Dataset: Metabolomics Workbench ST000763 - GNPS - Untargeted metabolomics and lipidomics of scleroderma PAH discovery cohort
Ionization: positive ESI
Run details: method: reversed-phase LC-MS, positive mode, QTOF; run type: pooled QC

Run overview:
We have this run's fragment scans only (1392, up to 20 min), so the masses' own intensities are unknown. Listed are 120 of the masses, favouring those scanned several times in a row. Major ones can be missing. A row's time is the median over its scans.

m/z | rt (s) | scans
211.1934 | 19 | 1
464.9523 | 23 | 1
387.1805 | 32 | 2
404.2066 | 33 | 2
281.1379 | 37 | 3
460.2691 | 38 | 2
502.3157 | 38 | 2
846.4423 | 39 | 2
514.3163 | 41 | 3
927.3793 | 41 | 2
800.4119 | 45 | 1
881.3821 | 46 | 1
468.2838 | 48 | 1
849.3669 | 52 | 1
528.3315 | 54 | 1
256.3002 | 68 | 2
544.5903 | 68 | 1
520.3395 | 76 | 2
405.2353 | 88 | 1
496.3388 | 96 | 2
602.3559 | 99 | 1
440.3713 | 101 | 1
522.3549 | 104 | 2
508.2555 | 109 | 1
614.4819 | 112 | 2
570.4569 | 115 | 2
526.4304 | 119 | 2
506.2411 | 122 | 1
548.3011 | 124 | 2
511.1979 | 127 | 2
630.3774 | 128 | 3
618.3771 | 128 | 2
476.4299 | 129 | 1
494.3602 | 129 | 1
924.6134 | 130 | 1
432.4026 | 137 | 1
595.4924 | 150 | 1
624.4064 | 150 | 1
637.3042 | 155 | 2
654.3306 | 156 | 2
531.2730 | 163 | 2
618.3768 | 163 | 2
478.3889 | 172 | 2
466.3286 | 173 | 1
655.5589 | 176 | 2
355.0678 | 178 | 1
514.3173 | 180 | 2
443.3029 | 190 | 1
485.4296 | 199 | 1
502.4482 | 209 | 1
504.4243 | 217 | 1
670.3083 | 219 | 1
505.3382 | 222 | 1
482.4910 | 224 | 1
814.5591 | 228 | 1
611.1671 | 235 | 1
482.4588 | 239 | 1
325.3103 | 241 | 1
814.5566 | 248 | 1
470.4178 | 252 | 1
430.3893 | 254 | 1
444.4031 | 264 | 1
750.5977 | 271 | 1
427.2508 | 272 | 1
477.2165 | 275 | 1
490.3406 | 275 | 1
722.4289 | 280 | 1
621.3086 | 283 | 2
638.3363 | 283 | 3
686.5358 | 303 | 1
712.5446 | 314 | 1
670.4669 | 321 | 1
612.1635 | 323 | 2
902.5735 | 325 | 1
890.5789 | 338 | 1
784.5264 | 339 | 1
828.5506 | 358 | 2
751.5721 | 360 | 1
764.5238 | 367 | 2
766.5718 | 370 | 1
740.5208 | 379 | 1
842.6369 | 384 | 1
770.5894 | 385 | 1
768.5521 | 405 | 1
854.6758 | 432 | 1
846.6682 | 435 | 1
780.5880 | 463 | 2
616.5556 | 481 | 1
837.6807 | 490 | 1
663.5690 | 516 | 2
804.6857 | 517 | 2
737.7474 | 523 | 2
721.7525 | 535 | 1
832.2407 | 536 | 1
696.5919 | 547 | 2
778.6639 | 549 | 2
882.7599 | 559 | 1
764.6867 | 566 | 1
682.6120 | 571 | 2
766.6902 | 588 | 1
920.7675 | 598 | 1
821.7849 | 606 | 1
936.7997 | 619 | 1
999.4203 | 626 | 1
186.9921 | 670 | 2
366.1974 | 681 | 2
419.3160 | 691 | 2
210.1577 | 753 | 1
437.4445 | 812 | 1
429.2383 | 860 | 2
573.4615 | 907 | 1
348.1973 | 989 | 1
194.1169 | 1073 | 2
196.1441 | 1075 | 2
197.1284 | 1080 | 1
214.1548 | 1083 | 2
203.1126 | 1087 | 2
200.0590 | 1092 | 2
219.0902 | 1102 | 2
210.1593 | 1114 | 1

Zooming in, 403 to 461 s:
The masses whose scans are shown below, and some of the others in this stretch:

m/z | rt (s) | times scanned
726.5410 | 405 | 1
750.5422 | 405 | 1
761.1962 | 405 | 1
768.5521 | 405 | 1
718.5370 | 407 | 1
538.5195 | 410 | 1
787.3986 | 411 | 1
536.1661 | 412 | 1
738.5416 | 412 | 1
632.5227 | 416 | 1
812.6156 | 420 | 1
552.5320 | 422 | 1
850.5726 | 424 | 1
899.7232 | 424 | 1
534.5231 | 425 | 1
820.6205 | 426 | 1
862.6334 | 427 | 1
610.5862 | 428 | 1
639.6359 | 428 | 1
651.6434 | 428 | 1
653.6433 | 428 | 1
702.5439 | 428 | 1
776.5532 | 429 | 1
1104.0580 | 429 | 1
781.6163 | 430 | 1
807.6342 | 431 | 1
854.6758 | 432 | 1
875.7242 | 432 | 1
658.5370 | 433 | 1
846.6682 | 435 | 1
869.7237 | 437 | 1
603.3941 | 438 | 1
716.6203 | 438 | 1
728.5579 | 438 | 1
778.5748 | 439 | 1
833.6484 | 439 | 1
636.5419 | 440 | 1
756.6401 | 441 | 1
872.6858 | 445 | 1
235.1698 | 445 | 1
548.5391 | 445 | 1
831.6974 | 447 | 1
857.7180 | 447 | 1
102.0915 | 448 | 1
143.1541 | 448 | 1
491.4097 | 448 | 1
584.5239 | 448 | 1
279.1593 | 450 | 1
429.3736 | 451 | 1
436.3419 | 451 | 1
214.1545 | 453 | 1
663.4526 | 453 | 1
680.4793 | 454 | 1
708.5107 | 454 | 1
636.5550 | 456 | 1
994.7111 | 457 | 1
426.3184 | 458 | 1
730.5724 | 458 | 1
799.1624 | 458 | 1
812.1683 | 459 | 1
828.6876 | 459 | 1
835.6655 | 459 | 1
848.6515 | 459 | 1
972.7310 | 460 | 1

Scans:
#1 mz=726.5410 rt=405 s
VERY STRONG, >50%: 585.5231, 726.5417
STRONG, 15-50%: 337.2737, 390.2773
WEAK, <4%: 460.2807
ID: [M+H]+ of PE O-36:4, C41H76NO7P.
Peak assignments: m/z 726.5417 C41H77NO7P+ precursor; m/z 585.5231 C39H69O3+; m/z 460.2807 C23H43NO6P+; m/z 337.2737 C21H37O3+

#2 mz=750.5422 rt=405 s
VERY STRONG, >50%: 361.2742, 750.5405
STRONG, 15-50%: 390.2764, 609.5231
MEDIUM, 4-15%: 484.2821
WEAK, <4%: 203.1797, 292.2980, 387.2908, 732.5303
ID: Likely formula C43H76NO7P ([M+H]+, ion C43H77NO7P+).
Peak assignments: m/z 750.5405 C43H77NO7P+ precursor; m/z 732.5303 C43H75NO6P+; m/z 484.2821 C25H43NO6P+; m/z 390.2764 C20H41NO4P+; m/z 387.2908 C25H39O3+; m/z 361.2742 C23H37O3+; m/z 203.1797 C15H23+

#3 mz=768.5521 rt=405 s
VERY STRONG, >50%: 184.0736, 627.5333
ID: Ion formula C43H79NO8P+; adduct and structure open.
Peak assignments: m/z 627.5333 C41H71O4+; m/z 184.0736 C5H15NO4P+

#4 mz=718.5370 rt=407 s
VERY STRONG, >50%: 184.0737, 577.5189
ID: Ion formula C39H77NO8P+; adduct and structure open.
Peak assignments: m/z 577.5189 C37H69O4+; m/z 184.0737 C5H15NO4P+

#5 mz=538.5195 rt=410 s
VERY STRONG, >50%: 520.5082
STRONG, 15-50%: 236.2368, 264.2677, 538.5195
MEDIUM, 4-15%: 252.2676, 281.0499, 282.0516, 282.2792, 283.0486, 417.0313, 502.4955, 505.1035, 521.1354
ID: Fragments are those of a ceramide. Mass fits Cer 34:1;O2, C34H67NO3, as [M+H]+.
Peak assignments: m/z 538.5195 C34H68NO3+ precursor; m/z 520.5082 C34H66NO2+; m/z 282.2792 C18H36NO+; m/z 264.2677 C18H34N+; m/z 252.2676 C17H34N+; m/z 236.2368 C16H30N+

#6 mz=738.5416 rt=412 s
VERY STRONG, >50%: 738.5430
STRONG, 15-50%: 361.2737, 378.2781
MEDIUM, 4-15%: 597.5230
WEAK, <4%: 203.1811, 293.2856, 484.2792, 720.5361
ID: Likely formula C42H76NO7P ([M+H]+, ion C42H77NO7P+).
Peak assignments: m/z 738.5430 C42H77NO7P+ precursor; m/z 720.5361 C42H75NO6P+; m/z 597.5230 C40H69O3+; m/z 361.2737 C23H37O3+; m/z 293.2856 C20H37O+

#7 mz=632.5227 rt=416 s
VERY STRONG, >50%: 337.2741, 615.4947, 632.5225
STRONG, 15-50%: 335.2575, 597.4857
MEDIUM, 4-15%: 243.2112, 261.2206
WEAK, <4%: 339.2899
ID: [M+NH4]+ of DG 18:2_18:3, C39H66O5 (rule-based lipid annotation).
Peak assignments: m/z 632.5225 C39H70NO5+ precursor; m/z 597.4857 C39H65O4+; m/z 339.2899 C21H39O3+; m/z 337.2741 C21H37O3+; m/z 335.2575 C21H35O3+; m/z 261.2206 C18H29O+; m/z 243.2112 C18H27+

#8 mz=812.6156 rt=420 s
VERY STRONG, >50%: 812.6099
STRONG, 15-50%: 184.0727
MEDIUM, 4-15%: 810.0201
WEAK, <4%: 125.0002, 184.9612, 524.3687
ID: Fragments are those of a phosphatidylcholine. Mass fits PC 38:3, C46H86NO8P, as [M+H]+.
Peak assignments: m/z 812.6099 C46H87NO8P+ precursor; m/z 524.3687 C26H55NO7P+; m/z 184.0727 C5H15NO4P+; m/z 125.0002 C2H6O4P+

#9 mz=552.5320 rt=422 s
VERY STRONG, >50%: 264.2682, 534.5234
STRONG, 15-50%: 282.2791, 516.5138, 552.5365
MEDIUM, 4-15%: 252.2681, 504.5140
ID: The fragments point to ceramide: Cer 18:1;O2/17:0, C35H69NO3, [M+H]+.
Peak assignments: m/z 552.5365 C35H70NO3+ precursor; m/z 534.5234 C35H68NO2+; m/z 516.5138 C35H66NO+; m/z 504.5140 C34H66NO+; m/z 282.2791 C18H36NO+; m/z 264.2682 C18H34N+; m/z 252.2681 C17H34N+

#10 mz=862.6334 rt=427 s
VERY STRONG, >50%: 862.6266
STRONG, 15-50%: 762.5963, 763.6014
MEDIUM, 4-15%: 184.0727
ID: Best ion formula, uncertain: C48H90NNaO8P+. This ion alone may not settle the call.

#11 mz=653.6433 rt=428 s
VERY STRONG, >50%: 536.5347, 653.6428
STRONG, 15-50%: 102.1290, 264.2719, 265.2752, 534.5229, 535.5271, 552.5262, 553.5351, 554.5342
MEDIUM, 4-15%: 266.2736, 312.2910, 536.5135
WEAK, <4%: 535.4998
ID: Best ion formula, uncertain: C41H83N2O3+. The selected precursor is its M+2 isotope peak.

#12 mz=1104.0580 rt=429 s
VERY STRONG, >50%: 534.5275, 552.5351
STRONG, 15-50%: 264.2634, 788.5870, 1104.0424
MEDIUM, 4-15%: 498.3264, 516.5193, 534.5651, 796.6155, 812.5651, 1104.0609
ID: Best ion formula, uncertain: C70H139N2O6+. Some main peaks are unassigned, so the spectrum may be mixed.

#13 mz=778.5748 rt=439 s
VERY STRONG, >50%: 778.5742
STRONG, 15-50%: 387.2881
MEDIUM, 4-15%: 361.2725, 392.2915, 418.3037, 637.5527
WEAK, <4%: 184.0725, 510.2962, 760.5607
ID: A weak lead: PE O-40:6, C45H80NO7P, [M+H]+.
Peak assignments: m/z 778.5742 C45H81NO7P+ precursor; m/z 760.5607 C45H79NO6P+; m/z 510.2962 C27H45NO6P+; m/z 392.2915 C20H43NO4P+; m/z 387.2881 C25H39O3+; m/z 361.2725 C23H37O3+; m/z 184.0725 C5H15NO4P+

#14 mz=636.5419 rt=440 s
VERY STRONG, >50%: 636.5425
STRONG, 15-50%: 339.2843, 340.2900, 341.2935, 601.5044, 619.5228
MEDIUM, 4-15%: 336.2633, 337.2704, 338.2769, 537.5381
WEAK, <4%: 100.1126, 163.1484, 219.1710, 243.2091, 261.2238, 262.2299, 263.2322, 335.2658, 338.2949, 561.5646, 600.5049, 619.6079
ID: Losses from the precursor: H2O + NH3 to 601.5044. Small ions: 163.1484 C12H19+, 100.1126 C6H14N+.

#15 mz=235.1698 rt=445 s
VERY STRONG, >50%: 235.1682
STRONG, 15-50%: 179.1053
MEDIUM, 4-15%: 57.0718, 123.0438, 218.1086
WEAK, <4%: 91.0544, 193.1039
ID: Best ion formula, uncertain: C15H23O2+. This scan alone may not settle the call.

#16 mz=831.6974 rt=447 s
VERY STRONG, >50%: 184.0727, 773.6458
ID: A weak lead: SM 42:1;O3, C47H95N2O7P, [M+H]+. This scan alone may not settle the call.
Peak assignments: m/z 773.6458 C45H90O7P+; m/z 184.0727 C5H15NO4P+

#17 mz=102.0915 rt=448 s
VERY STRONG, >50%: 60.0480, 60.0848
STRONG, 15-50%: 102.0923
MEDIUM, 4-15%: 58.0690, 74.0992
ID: Best ion formula, uncertain: C5H12NO+.

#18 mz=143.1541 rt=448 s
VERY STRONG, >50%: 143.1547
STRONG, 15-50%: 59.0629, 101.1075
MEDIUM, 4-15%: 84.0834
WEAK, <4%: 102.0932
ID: Likely formula C8H18N2 ([M+H]+, ion C8H19N2+).

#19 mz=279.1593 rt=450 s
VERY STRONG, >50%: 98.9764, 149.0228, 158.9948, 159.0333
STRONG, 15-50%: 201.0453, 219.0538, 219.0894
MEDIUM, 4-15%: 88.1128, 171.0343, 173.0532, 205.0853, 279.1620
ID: Reads as calcium adduct ion (CaC10H27N2O4+).

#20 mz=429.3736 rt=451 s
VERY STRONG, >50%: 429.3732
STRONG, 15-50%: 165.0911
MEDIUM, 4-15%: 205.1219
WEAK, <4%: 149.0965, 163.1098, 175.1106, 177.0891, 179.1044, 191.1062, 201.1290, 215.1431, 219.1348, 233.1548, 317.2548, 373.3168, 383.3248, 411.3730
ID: Ion formula C29H49O2+; adduct and structure open. This scan alone may not settle the call.
Peak assignments: m/z 429.3732 C29H49O2+ precursor; m/z 233.1548 C15H21O2+; m/z 215.1431 C15H19O+; m/z 205.1219 C13H17O2+; m/z 191.1062 C12H15O2+; m/z 165.0911 C10H13O2+; m/z 149.0965 C10H13O+
Chance of each structure for C29H48O2 [M+H]+: Cc1c(C)c2c(c(C)c1O)C=CC(C)(CCCC(C)CCCC(C)CCCC(C)C)O2, p=0.24; C=C(C)C(CCC(C)CCCC(C)C)CCC1(C)CCc2c(C)c(O)c(C)c(C)c2O1, p=0.04; none of these, p=0.72

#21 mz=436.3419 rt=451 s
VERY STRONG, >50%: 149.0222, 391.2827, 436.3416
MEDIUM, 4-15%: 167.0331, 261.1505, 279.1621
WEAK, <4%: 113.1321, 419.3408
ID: Ion formula C26H46NO4+; adduct and structure open. This scan alone may not settle the call.

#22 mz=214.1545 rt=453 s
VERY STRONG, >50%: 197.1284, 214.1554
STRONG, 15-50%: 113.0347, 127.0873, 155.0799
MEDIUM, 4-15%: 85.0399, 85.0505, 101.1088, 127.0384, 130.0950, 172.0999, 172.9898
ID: Best ion formula, uncertain: C10H20N3O2+.
Peak assignments: m/z 214.1554 C10H20N3O2+ precursor; m/z 197.1284 C10H17N2O2+; m/z 127.0873 C6H11N2O+; m/z 113.0347 C4H5N2O2+; m/z 85.0399 C3H5N2O+

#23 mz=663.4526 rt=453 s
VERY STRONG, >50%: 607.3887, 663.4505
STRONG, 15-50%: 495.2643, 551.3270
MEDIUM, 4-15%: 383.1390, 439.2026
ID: Tris(2,4-di-tert-butylphenyl)phosphate, C42H63O4P, [M+H]+, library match (level 2). SMILES CC(C)(C)c1ccc(OP(=O)(Oc2ccc(C(C)(C)C)cc2C(C)(C)C)Oc2ccc(C(C)(C)C)cc2C(C)(C)C)c(C(C)(C)C)c1.
Peak assignments: m/z 663.4505 C42H64O4P+ precursor; m/z 607.3887 C38H56O4P+; m/z 551.3270 C34H48O4P+; m/z 495.2643 C30H40O4P+; m/z 439.2026 C26H32O4P+; m/z 383.1390 C22H24O4P+

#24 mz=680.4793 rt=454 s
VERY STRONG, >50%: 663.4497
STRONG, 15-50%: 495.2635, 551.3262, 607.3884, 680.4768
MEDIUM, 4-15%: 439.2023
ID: Comes out with scan 23, and together they fit one molecule, C42H63O4P, as [M+H]+ there and [M+NH4]+ here. The ion is then C42H67NO4P+.

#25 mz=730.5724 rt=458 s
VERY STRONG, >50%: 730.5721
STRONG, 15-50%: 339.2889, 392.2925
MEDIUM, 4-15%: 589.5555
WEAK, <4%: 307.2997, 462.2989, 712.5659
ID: A weak lead: PE O-36:2, C41H80NO7P, [M+H]+.
Peak assignments: m/z 730.5721 C41H81NO7P+ precursor; m/z 712.5659 C41H79NO6P+; m/z 589.5555 C39H73O3+; m/z 462.2989 C23H45NO6P+; m/z 392.2925 C20H43NO4P+; m/z 339.2889 C21H39O3+; m/z 307.2997 C21H39O+

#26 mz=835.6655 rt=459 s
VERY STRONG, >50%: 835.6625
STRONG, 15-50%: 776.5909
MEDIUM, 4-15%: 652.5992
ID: [M+Na]+ of SM 42:2;O2, C47H93N2O6P.
Peak assignments: m/z 835.6625 C47H93N2NaO6P+ precursor; m/z 776.5909 C44H84NNaO6P+; m/z 652.5992 C42H79NNaO2+

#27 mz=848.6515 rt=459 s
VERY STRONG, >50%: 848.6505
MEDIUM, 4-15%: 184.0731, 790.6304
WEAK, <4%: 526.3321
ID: Likely formula C50H90NO7P ([M+H]+, ion C50H91NO7P+). Likely class: Glycerophospholipids.
Peak assignments: m/z 848.6505 C50H91NO7P+ precursor; m/z 526.3321 C28H49NO6P+; m/z 184.0731 C5H15NO4P+

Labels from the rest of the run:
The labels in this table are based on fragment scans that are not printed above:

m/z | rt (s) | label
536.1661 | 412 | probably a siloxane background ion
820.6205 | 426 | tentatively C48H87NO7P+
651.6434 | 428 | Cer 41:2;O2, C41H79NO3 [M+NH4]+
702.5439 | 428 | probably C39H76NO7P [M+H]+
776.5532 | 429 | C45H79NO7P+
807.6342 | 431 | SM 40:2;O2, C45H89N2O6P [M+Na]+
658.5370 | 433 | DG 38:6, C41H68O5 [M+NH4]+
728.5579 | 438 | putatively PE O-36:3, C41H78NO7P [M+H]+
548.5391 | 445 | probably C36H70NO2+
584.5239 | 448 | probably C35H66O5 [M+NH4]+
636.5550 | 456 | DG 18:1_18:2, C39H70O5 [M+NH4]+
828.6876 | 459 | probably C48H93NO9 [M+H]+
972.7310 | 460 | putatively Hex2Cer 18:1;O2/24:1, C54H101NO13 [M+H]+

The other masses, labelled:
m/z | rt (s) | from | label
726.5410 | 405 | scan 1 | PE O-36:4, C41H76NO7P [M+H]+
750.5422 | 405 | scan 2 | probably C43H76NO7P [M+H]+
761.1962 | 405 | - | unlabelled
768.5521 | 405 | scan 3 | C43H79NO8P+
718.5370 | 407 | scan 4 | C39H77NO8P+
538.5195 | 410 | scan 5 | Cer 34:1;O2, C34H67NO3 [M+H]+
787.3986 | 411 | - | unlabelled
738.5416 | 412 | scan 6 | probably C42H76NO7P [M+H]+
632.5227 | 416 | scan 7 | DG 18:2_18:3, C39H66O5 [M+NH4]+
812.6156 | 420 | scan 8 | PC 38:3, C46H86NO8P [M+H]+
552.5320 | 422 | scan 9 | Cer 18:1;O2/17:0, C35H69NO3 [M+H]+
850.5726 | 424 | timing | probably [M+K]+ of the molecule that gives 812.6156 (PC 38:3)
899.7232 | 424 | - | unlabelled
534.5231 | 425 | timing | probably [M+H-H2O]+ of the molecule that gives 552.5320 (Cer 18:1;O2/17:0)
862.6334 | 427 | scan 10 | tentatively C48H90NNaO8P+
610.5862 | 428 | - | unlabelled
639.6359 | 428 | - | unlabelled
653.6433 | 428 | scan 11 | perhaps an isotope peak of C41H83N2O3+
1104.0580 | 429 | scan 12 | tentatively C70H139N2O6+ (the spectrum may be mixed)
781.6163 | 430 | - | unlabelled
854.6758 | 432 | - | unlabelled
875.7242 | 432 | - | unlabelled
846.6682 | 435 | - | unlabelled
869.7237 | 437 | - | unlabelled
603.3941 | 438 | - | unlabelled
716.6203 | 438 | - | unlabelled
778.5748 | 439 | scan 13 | tentatively PE O-40:6, C45H80NO7P [M+H]+
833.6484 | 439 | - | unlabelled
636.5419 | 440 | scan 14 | unlabelled
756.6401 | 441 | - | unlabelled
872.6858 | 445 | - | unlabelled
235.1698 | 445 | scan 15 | tentatively C15H23O2+
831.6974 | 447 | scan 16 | tentatively SM 42:1;O3, C47H95N2O7P [M+H]+
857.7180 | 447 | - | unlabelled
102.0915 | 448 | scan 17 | tentatively C5H12NO+
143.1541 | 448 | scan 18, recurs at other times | probably C8H18N2 [M+H]+ (perhaps background, or a peak's tail)
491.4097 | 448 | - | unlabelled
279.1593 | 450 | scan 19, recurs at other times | probably a calcium adduct ion (perhaps background, or a peak's tail)
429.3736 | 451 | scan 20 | probably C29H49O2+
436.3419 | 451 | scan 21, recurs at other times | probably C26H46NO4+ (perhaps background, or a peak's tail)
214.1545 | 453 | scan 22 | tentatively C10H20N3O2+
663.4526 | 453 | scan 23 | putatively Tris(2,4-di-tert-butylphenyl)phosphate, C42H63O4P [M+H]+, usually a lab contaminant
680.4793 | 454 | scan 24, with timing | probably [M+NH4]+ of the molecule that gives 663.4526 (putatively Tris(2,4-di-tert-butylphenyl)phosphate), usually a lab contaminant
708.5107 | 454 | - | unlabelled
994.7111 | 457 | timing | probably [M+Na]+ of the molecule that gives 972.7310 (putatively Hex2Cer 18:1;O2/24:1)
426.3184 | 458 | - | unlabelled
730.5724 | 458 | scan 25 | tentatively PE O-36:2, C41H80NO7P [M+H]+
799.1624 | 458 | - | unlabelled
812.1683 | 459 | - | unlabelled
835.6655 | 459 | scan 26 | SM 42:2;O2, C47H93N2O6P [M+Na]+
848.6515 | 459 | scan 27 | probably C50H90NO7P [M+H]+

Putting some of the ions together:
- At 420 s, 2 masses probably come from one molecule, PC 38:3 (C46H86NO8P): 812.6156 [M+H]+ and 850.5726 [M+K]+.
- At 422 s, 2 masses probably come from one molecule, Cer 18:1;O2/17:0 (C35H69NO3): 552.5320 [M+H]+ and 534.5231 [M+H-H2O]+.
- At 453 s, 2 masses probably come from one molecule, putatively Tris(2,4-di-tert-butylphenyl)phosphate (C42H63O4P), usually a lab contaminant: 663.4526 [M+H]+ and 680.4793 [M+NH4]+.
- At 460 s, 2 masses probably come from one molecule, putatively Hex2Cer 18:1;O2/24:1 (C54H101NO13): 972.7310 [M+H]+ and 994.7111 [M+Na]+.